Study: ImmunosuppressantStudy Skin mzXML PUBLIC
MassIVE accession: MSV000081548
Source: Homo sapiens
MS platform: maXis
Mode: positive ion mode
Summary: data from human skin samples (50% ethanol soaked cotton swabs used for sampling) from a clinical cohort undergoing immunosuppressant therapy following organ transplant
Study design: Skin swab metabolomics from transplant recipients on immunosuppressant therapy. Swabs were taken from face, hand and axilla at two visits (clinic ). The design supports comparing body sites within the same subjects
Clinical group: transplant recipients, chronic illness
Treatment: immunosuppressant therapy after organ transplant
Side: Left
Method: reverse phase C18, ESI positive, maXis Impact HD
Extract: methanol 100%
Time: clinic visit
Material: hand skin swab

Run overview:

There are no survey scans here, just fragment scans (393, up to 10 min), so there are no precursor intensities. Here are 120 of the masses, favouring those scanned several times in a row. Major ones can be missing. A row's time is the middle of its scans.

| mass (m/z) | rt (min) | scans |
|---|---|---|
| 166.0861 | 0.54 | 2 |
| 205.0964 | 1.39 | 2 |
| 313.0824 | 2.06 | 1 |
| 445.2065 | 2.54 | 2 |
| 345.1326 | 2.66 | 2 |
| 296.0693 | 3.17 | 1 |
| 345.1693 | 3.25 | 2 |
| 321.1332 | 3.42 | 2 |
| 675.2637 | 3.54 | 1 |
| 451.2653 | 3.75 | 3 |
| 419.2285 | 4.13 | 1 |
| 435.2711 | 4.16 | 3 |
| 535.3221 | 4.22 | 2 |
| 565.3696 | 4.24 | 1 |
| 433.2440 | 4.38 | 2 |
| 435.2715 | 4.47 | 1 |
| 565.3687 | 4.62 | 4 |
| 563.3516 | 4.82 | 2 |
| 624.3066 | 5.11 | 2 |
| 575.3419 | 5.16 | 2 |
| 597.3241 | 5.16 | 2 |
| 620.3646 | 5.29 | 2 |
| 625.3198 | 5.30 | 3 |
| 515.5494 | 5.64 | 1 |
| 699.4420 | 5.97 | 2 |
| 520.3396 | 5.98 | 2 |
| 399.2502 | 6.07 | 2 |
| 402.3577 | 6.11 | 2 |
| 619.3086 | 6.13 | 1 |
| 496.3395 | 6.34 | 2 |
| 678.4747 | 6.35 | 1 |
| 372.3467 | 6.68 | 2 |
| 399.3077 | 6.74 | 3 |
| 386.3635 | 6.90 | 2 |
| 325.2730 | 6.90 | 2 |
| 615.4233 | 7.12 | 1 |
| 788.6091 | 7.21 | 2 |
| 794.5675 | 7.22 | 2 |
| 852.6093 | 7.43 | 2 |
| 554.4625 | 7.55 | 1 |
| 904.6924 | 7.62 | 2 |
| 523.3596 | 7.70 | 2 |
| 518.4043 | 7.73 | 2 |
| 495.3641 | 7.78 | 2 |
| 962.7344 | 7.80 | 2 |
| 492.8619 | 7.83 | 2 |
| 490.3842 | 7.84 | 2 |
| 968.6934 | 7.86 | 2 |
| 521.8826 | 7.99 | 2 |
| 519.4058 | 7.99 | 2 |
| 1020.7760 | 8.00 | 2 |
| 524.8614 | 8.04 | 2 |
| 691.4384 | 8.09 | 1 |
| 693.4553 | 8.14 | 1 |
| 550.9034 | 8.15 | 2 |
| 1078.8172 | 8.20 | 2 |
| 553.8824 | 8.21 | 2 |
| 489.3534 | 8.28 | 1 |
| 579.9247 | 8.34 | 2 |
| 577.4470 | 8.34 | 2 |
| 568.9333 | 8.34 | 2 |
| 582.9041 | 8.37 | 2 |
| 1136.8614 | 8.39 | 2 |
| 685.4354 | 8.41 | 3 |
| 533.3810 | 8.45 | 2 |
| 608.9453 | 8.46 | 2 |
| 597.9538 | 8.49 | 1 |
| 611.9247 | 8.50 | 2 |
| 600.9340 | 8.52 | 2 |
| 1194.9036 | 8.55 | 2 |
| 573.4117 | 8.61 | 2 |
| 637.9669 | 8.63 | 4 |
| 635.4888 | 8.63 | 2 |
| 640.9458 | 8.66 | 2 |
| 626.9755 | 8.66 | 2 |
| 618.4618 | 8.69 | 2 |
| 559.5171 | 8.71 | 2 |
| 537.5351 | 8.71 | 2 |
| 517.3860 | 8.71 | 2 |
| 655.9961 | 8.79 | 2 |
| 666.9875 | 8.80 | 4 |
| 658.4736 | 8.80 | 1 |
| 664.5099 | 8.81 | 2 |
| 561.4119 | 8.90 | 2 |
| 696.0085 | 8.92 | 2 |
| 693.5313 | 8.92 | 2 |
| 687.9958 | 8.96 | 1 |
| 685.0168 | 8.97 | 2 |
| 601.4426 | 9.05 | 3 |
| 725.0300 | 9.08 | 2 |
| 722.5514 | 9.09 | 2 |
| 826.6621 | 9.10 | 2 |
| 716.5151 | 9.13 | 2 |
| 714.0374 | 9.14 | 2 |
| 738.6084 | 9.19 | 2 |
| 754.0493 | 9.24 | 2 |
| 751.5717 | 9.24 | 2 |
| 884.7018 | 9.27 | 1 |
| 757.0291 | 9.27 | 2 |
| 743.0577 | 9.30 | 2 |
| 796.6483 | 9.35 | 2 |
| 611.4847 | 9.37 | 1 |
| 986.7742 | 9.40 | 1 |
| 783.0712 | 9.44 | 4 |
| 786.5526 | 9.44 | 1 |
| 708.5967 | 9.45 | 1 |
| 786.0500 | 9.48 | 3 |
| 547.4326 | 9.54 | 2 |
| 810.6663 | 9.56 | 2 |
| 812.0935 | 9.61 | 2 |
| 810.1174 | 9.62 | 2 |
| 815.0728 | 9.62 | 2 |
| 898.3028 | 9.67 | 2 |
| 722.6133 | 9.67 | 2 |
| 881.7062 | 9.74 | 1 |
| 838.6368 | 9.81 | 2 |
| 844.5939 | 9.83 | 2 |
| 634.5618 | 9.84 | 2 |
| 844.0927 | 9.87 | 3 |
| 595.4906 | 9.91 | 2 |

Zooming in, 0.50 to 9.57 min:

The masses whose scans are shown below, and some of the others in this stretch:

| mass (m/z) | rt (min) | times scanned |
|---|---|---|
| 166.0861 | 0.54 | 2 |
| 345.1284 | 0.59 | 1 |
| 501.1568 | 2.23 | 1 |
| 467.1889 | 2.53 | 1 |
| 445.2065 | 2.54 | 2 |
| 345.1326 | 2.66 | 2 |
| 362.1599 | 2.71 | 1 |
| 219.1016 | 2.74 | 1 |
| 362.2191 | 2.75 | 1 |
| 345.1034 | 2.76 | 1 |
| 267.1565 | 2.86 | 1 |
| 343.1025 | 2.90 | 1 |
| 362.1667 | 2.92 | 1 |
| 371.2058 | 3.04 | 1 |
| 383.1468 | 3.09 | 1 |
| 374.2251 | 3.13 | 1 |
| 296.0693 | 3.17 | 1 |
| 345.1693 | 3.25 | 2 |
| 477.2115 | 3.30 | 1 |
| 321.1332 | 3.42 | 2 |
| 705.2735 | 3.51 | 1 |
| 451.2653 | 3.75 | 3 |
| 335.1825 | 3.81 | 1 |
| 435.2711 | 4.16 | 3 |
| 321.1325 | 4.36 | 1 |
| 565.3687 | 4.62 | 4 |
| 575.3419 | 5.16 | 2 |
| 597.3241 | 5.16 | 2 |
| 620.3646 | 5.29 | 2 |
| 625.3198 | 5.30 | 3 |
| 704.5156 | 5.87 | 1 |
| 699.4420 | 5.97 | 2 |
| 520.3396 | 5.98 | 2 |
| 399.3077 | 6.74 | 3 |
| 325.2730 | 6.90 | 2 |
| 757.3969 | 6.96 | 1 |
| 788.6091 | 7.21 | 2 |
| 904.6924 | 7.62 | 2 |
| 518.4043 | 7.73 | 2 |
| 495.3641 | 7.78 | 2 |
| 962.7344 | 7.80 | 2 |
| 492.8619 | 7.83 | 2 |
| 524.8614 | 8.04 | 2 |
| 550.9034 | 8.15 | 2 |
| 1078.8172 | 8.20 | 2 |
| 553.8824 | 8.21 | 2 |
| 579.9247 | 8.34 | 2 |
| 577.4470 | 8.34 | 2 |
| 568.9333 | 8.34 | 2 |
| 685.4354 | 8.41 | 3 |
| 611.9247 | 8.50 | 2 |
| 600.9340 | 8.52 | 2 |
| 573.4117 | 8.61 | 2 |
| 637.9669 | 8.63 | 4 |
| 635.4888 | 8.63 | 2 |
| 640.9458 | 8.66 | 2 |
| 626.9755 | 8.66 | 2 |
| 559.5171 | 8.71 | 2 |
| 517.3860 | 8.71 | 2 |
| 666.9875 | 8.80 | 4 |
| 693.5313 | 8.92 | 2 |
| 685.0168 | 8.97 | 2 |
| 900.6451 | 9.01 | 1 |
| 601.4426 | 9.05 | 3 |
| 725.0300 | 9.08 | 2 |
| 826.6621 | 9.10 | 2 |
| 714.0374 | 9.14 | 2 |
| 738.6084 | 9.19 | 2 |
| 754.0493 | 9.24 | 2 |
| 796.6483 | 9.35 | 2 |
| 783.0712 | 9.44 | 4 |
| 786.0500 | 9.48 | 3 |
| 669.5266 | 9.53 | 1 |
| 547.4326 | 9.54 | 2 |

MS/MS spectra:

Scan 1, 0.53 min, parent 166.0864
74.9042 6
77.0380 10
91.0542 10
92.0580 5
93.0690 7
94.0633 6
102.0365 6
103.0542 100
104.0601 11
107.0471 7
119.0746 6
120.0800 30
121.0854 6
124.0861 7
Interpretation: Mass differences fit CH2O2 to 120.0800, C2H5NO2 to 91.0542. [M+H]+ of C9H11NO2; best candidate, uncertain: Phenylalanine, NC(Cc1ccccc1)C(=O)O.
Chance of each structure for C9H11NO2 [M+H]+: Phenylalanine, NC(Cc1ccccc1)C(=O)O (0.66) | something else (0.34)

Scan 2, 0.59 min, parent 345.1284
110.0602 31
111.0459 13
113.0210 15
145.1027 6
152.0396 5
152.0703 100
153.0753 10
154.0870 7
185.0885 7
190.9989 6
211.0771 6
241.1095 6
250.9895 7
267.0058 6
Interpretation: Assigned product ions: 152.0703 C8H10NO2+, 110.0602 C6H8NO+. Tentatively Acetaminophen glucuronide, CC(=O)Nc1ccc(OC2OC(C(=O)O)C(O)C(O)C2O)cc1 or a related isomer (C14H17NO8, [M+NH4]+). Likely class: Organooxygen compounds.
Chance of each structure for C14H17NO8 [M+NH4]+: Acetaminophen glucuronide, CC(=O)Nc1ccc(OC2OC(C(=O)O)C(O)C(O)C2O)cc1 (0.33) | CC(=O)Nc1ccccc1OC1OC(C(=O)O)C(O)C(O)C1O (0.04) | CC(=O)Nc1cccc(OC2OC(C(=O)O)C(O)C(O)C2O)c1 (in silico) (0.03) | something else (0.60)

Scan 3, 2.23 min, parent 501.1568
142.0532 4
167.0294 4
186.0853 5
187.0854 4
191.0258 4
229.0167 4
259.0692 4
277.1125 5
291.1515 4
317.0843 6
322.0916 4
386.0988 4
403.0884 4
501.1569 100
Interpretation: Tentative composition C20H30NaO13+. A better scan would help confirm this.

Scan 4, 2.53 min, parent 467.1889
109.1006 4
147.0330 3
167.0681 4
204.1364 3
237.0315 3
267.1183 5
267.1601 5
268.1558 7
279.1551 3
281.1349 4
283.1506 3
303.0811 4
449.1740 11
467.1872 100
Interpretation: Tentative composition C21H32NaO10+. A better scan would help confirm this.

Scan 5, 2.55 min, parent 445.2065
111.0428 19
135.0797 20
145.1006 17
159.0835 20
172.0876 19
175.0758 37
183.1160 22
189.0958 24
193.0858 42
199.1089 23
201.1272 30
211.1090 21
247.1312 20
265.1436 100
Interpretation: Mass differences fit C6H12O6 to 265.1436. Likely dihydrophaseic acid 4-O-glucoside, CC(C=CC1(O)C2(C)COC1(C)CC(OC1OC(CO)C(O)C(O)C1O)C2)=CC(=O)O or a close isomer (C21H32O10, [M+H]+). Likely class: Prenol lipids.

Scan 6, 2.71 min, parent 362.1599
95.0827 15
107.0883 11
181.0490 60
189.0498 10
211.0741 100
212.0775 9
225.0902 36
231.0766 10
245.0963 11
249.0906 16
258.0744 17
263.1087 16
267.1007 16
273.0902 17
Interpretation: Tentative composition C19H24NO6+.

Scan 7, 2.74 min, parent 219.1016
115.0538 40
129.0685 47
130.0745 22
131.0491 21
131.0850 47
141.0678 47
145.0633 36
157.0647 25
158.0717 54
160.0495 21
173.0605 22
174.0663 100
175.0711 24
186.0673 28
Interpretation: Mass differences fit C2H6O to 173.0605. The ion is C13H15O3+. A better scan would help confirm this.

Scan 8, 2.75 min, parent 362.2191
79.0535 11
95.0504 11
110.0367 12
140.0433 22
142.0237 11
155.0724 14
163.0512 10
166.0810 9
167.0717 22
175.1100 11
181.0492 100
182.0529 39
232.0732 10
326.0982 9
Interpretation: By mass alone: 79.0535 C6H7+.

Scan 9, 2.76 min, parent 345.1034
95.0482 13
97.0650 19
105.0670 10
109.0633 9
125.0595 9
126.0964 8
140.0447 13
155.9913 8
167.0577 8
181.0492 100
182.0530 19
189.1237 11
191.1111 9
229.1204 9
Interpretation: By mass alone: 140.0447 C5H6N3O2+. Ranked ion formulas (unconfirmed): C12H17N4O8+, score 0.12.

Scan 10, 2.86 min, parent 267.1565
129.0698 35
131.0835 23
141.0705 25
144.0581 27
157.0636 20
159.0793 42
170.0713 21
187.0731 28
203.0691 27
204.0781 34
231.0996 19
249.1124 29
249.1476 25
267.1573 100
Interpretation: Tentative composition C13H24NaO4+. A better scan would help confirm this.

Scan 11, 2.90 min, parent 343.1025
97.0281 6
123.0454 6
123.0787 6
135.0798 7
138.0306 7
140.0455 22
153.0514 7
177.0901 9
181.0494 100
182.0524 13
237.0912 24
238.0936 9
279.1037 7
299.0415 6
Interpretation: Mass differences fit C6H10O5 to 181.0494. C15H19O9+; most likely C15H18O9 as [M+H]+. No structure assigned.

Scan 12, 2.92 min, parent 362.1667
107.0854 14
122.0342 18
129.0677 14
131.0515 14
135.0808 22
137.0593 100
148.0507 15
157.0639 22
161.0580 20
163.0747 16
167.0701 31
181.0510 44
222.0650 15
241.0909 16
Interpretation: By mass alone: 135.0808 C9H11O+, 122.0342 C5H4N3O+, 107.0854 C8H11+.

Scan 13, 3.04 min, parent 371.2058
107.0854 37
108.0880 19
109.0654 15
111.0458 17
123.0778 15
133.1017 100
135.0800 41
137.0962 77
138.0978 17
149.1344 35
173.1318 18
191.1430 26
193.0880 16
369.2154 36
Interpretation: Assigned ions: 137.0962 C9H13O+, 135.0800 C9H11O+, 133.1017 C10H13+. The ion is C19H31O7+.

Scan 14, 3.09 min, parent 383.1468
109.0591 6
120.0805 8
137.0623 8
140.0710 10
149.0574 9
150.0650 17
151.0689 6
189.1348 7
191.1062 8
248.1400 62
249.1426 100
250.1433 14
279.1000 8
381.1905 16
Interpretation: By mass alone: 140.0710 C7H10NO2+, 120.0805 C8H10N+.

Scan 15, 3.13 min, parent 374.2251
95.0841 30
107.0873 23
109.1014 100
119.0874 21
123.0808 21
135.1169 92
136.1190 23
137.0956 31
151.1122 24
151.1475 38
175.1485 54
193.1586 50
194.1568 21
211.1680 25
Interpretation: By mass alone: 151.1475 C11H19+, 151.1122 C10H15O+, 135.1169 C10H15+, 123.0808 C8H11O+, 109.1014 C8H13+.

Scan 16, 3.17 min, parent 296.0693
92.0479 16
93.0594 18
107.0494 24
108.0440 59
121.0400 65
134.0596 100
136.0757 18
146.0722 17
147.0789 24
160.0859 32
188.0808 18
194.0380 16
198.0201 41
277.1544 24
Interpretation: Formula C12H13N3O4S, ion [M+H]+. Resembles Acetyl-sulfamethoxazole (CC(=O)Nc1ccc(S(=O)(=O)Nc2cc(C)on2)cc1) but not peak for peak; possibly an isomer. Class: Benzene and substituted derivatives.

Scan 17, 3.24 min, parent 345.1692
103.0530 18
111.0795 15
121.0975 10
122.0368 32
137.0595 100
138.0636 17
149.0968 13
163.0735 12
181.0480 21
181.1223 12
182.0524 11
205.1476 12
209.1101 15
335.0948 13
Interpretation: C20H25O5+; most likely C20H24O5 as [M+H]+. No structure assigned.
Chance of each structure for C20H24O5 [M+H]+: 3,4-Divanillyltetrahydrofuran, COc1cc(CC2COCC2Cc2ccc(O)c(OC)c2)ccc1O (0.11) | COc1cc(CCC(=O)CCCCc2ccc(O)c(O)c2)ccc1O (0.04) | something else (0.85)

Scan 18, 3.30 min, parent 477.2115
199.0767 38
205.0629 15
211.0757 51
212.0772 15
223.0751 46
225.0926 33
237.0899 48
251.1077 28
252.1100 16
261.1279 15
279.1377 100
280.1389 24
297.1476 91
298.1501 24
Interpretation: C25H33O9+; most likely C25H32O9 as [M+H]+. No structure assigned.

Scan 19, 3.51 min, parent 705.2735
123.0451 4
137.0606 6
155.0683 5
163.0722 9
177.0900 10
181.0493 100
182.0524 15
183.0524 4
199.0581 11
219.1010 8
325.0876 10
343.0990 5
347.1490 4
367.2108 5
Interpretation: C35H45O15+; most likely C35H44O15 as [M+H]+. No structure assigned. Likely class: Lignan glycosides. A better scan would help confirm this.
Chance of each structure for C35H44O15 [M+H]+: COc1cc(CC(CO)C(CO)Cc2ccc(OC3OC(COC(=O)c4cc(OC)c(O)c(OC)c4)C(O)C(O)C3O)c(OC)c2)ccc1O (in silico) (0.17) | something else (0.83)

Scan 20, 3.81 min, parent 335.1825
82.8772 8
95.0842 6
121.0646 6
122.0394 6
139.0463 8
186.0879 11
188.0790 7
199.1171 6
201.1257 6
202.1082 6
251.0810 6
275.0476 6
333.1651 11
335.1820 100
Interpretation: Tentative composition C17H28NaO5+.

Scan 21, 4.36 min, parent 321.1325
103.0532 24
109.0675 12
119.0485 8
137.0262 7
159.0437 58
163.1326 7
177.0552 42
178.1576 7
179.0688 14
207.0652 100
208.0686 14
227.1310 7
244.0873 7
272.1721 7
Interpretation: By mass alone: 163.1326 C8H19O3+. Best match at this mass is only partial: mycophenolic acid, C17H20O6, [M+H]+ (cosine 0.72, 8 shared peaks).

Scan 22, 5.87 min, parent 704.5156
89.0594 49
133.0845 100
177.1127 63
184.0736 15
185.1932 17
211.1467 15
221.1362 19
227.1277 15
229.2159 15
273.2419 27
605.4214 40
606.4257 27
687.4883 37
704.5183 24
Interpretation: Mass differences fit NH3 to 687.4883. C34H74NO13+; most likely C34H70O13 as [M+NH4]+. No structure assigned.
Chance of each structure for C34H70O13 [M+NH4]+: CCCCCCCCCCOCCOCCOCCOCCOCCOCCOCCOCCOCCOCCOCCOCCO (0.18) | something else (0.82)

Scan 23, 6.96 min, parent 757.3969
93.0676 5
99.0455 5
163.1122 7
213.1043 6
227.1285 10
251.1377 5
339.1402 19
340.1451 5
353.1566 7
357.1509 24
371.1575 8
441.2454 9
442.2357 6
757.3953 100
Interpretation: By mass alone: 163.1122 C11H15O+.

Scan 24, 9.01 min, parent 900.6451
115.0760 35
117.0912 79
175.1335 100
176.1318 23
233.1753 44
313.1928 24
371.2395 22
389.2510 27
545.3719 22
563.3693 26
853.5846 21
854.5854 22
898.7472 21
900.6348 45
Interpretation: By mass alone: 115.0760 C6H11O2+.

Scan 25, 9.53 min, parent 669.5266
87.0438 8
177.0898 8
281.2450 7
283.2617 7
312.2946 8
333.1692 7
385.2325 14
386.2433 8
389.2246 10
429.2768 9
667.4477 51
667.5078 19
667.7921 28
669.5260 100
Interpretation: By mass alone: 87.0438 C4H7O2+.

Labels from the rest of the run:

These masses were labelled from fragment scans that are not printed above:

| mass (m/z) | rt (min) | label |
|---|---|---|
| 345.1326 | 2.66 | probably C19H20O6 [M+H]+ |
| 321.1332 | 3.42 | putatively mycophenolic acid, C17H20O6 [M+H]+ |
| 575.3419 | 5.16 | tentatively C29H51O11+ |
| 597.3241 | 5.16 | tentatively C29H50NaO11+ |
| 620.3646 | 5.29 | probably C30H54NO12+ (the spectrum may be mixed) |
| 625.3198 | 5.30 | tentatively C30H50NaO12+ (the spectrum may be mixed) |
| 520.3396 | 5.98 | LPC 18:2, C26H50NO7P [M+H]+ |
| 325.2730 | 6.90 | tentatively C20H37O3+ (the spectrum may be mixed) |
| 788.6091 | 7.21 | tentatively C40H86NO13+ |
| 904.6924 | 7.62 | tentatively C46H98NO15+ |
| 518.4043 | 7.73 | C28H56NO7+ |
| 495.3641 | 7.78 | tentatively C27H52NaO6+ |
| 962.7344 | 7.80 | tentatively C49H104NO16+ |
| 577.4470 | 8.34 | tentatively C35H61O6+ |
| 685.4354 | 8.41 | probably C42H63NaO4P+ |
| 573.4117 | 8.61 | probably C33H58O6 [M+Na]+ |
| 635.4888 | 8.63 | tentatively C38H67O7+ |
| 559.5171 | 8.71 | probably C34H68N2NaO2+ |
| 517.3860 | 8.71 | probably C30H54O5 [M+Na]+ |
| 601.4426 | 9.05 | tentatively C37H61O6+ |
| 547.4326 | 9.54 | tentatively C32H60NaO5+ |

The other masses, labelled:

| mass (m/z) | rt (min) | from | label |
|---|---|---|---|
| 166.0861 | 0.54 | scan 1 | tentatively Phenylalanine, C9H11NO2 [M+H]+ |
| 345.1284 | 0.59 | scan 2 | tentatively Acetaminophen glucuronide or an isomer, C14H17NO8 [M+NH4]+ |
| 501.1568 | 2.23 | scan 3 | tentatively C20H30NaO13+ |
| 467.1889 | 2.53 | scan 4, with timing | probably [M+Na]+ of the molecule that gives 445.2065 (likely dihydrophaseic acid 4-O-glucoside or an isomer) |
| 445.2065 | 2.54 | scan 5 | likely dihydrophaseic acid 4-O-glucoside or an isomer, C21H32O10 [M+H]+ |
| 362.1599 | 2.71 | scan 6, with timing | probably [M+NH4]+ of the molecule that gives 345.1326 (C19H20O6) |
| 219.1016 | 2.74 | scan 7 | probably C13H15O3+ |
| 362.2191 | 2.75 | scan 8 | unassigned |
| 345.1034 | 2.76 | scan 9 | unassigned |
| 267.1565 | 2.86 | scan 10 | tentatively C13H24NaO4+ |
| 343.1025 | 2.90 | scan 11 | probably C15H18O9 [M+H]+ |
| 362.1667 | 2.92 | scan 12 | unassigned |
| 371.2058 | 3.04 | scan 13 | C19H31O7+ |
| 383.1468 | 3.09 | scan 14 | unassigned |
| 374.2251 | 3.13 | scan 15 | unassigned |
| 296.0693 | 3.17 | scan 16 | tentatively Acetyl-sulfamethoxazole or an isomer, C12H13N3O4S [M+H]+ |
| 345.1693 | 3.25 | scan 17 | probably C20H24O5 [M+H]+ |
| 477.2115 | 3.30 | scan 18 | probably C25H32O9 [M+H]+ |
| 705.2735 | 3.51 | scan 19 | probably C35H44O15 [M+H]+ |
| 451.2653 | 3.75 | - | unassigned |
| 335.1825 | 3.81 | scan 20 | tentatively C17H28NaO5+ |
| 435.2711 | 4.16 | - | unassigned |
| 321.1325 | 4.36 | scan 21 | unassigned |
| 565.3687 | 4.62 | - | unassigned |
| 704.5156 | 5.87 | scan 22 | probably C34H70O13 [M+NH4]+ |
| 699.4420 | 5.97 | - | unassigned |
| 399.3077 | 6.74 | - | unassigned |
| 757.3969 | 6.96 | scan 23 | unassigned |
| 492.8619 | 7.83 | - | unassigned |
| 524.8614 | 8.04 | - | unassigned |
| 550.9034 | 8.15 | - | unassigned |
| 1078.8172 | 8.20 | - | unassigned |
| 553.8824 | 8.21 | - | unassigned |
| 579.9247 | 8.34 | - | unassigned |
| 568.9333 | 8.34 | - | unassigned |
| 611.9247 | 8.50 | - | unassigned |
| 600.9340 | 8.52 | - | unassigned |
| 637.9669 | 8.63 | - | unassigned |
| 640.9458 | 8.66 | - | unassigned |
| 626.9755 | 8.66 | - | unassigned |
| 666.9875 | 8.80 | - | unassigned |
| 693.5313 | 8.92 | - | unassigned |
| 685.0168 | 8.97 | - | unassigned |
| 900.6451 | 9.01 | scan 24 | unassigned |
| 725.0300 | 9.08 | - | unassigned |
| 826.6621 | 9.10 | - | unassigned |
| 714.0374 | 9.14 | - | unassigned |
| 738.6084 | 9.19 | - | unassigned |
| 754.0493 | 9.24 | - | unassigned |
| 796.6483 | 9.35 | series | probably a PEG-type polymer or detergent, one of a series with steps of C2H4O |
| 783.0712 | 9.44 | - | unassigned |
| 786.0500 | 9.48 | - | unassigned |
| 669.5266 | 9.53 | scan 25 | unassigned |

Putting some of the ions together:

- At 2.54 min, 2 masses probably come from one molecule, likely dihydrophaseic acid 4-O-glucoside or an isomer (C21H32O10): 445.2065 [M+H]+ and 467.1889 [M+Na]+.
- At 2.66 min, 2 masses probably come from one molecule, C19H20O6: 345.1326 [M+H]+ and 362.1599 [M+NH4]+.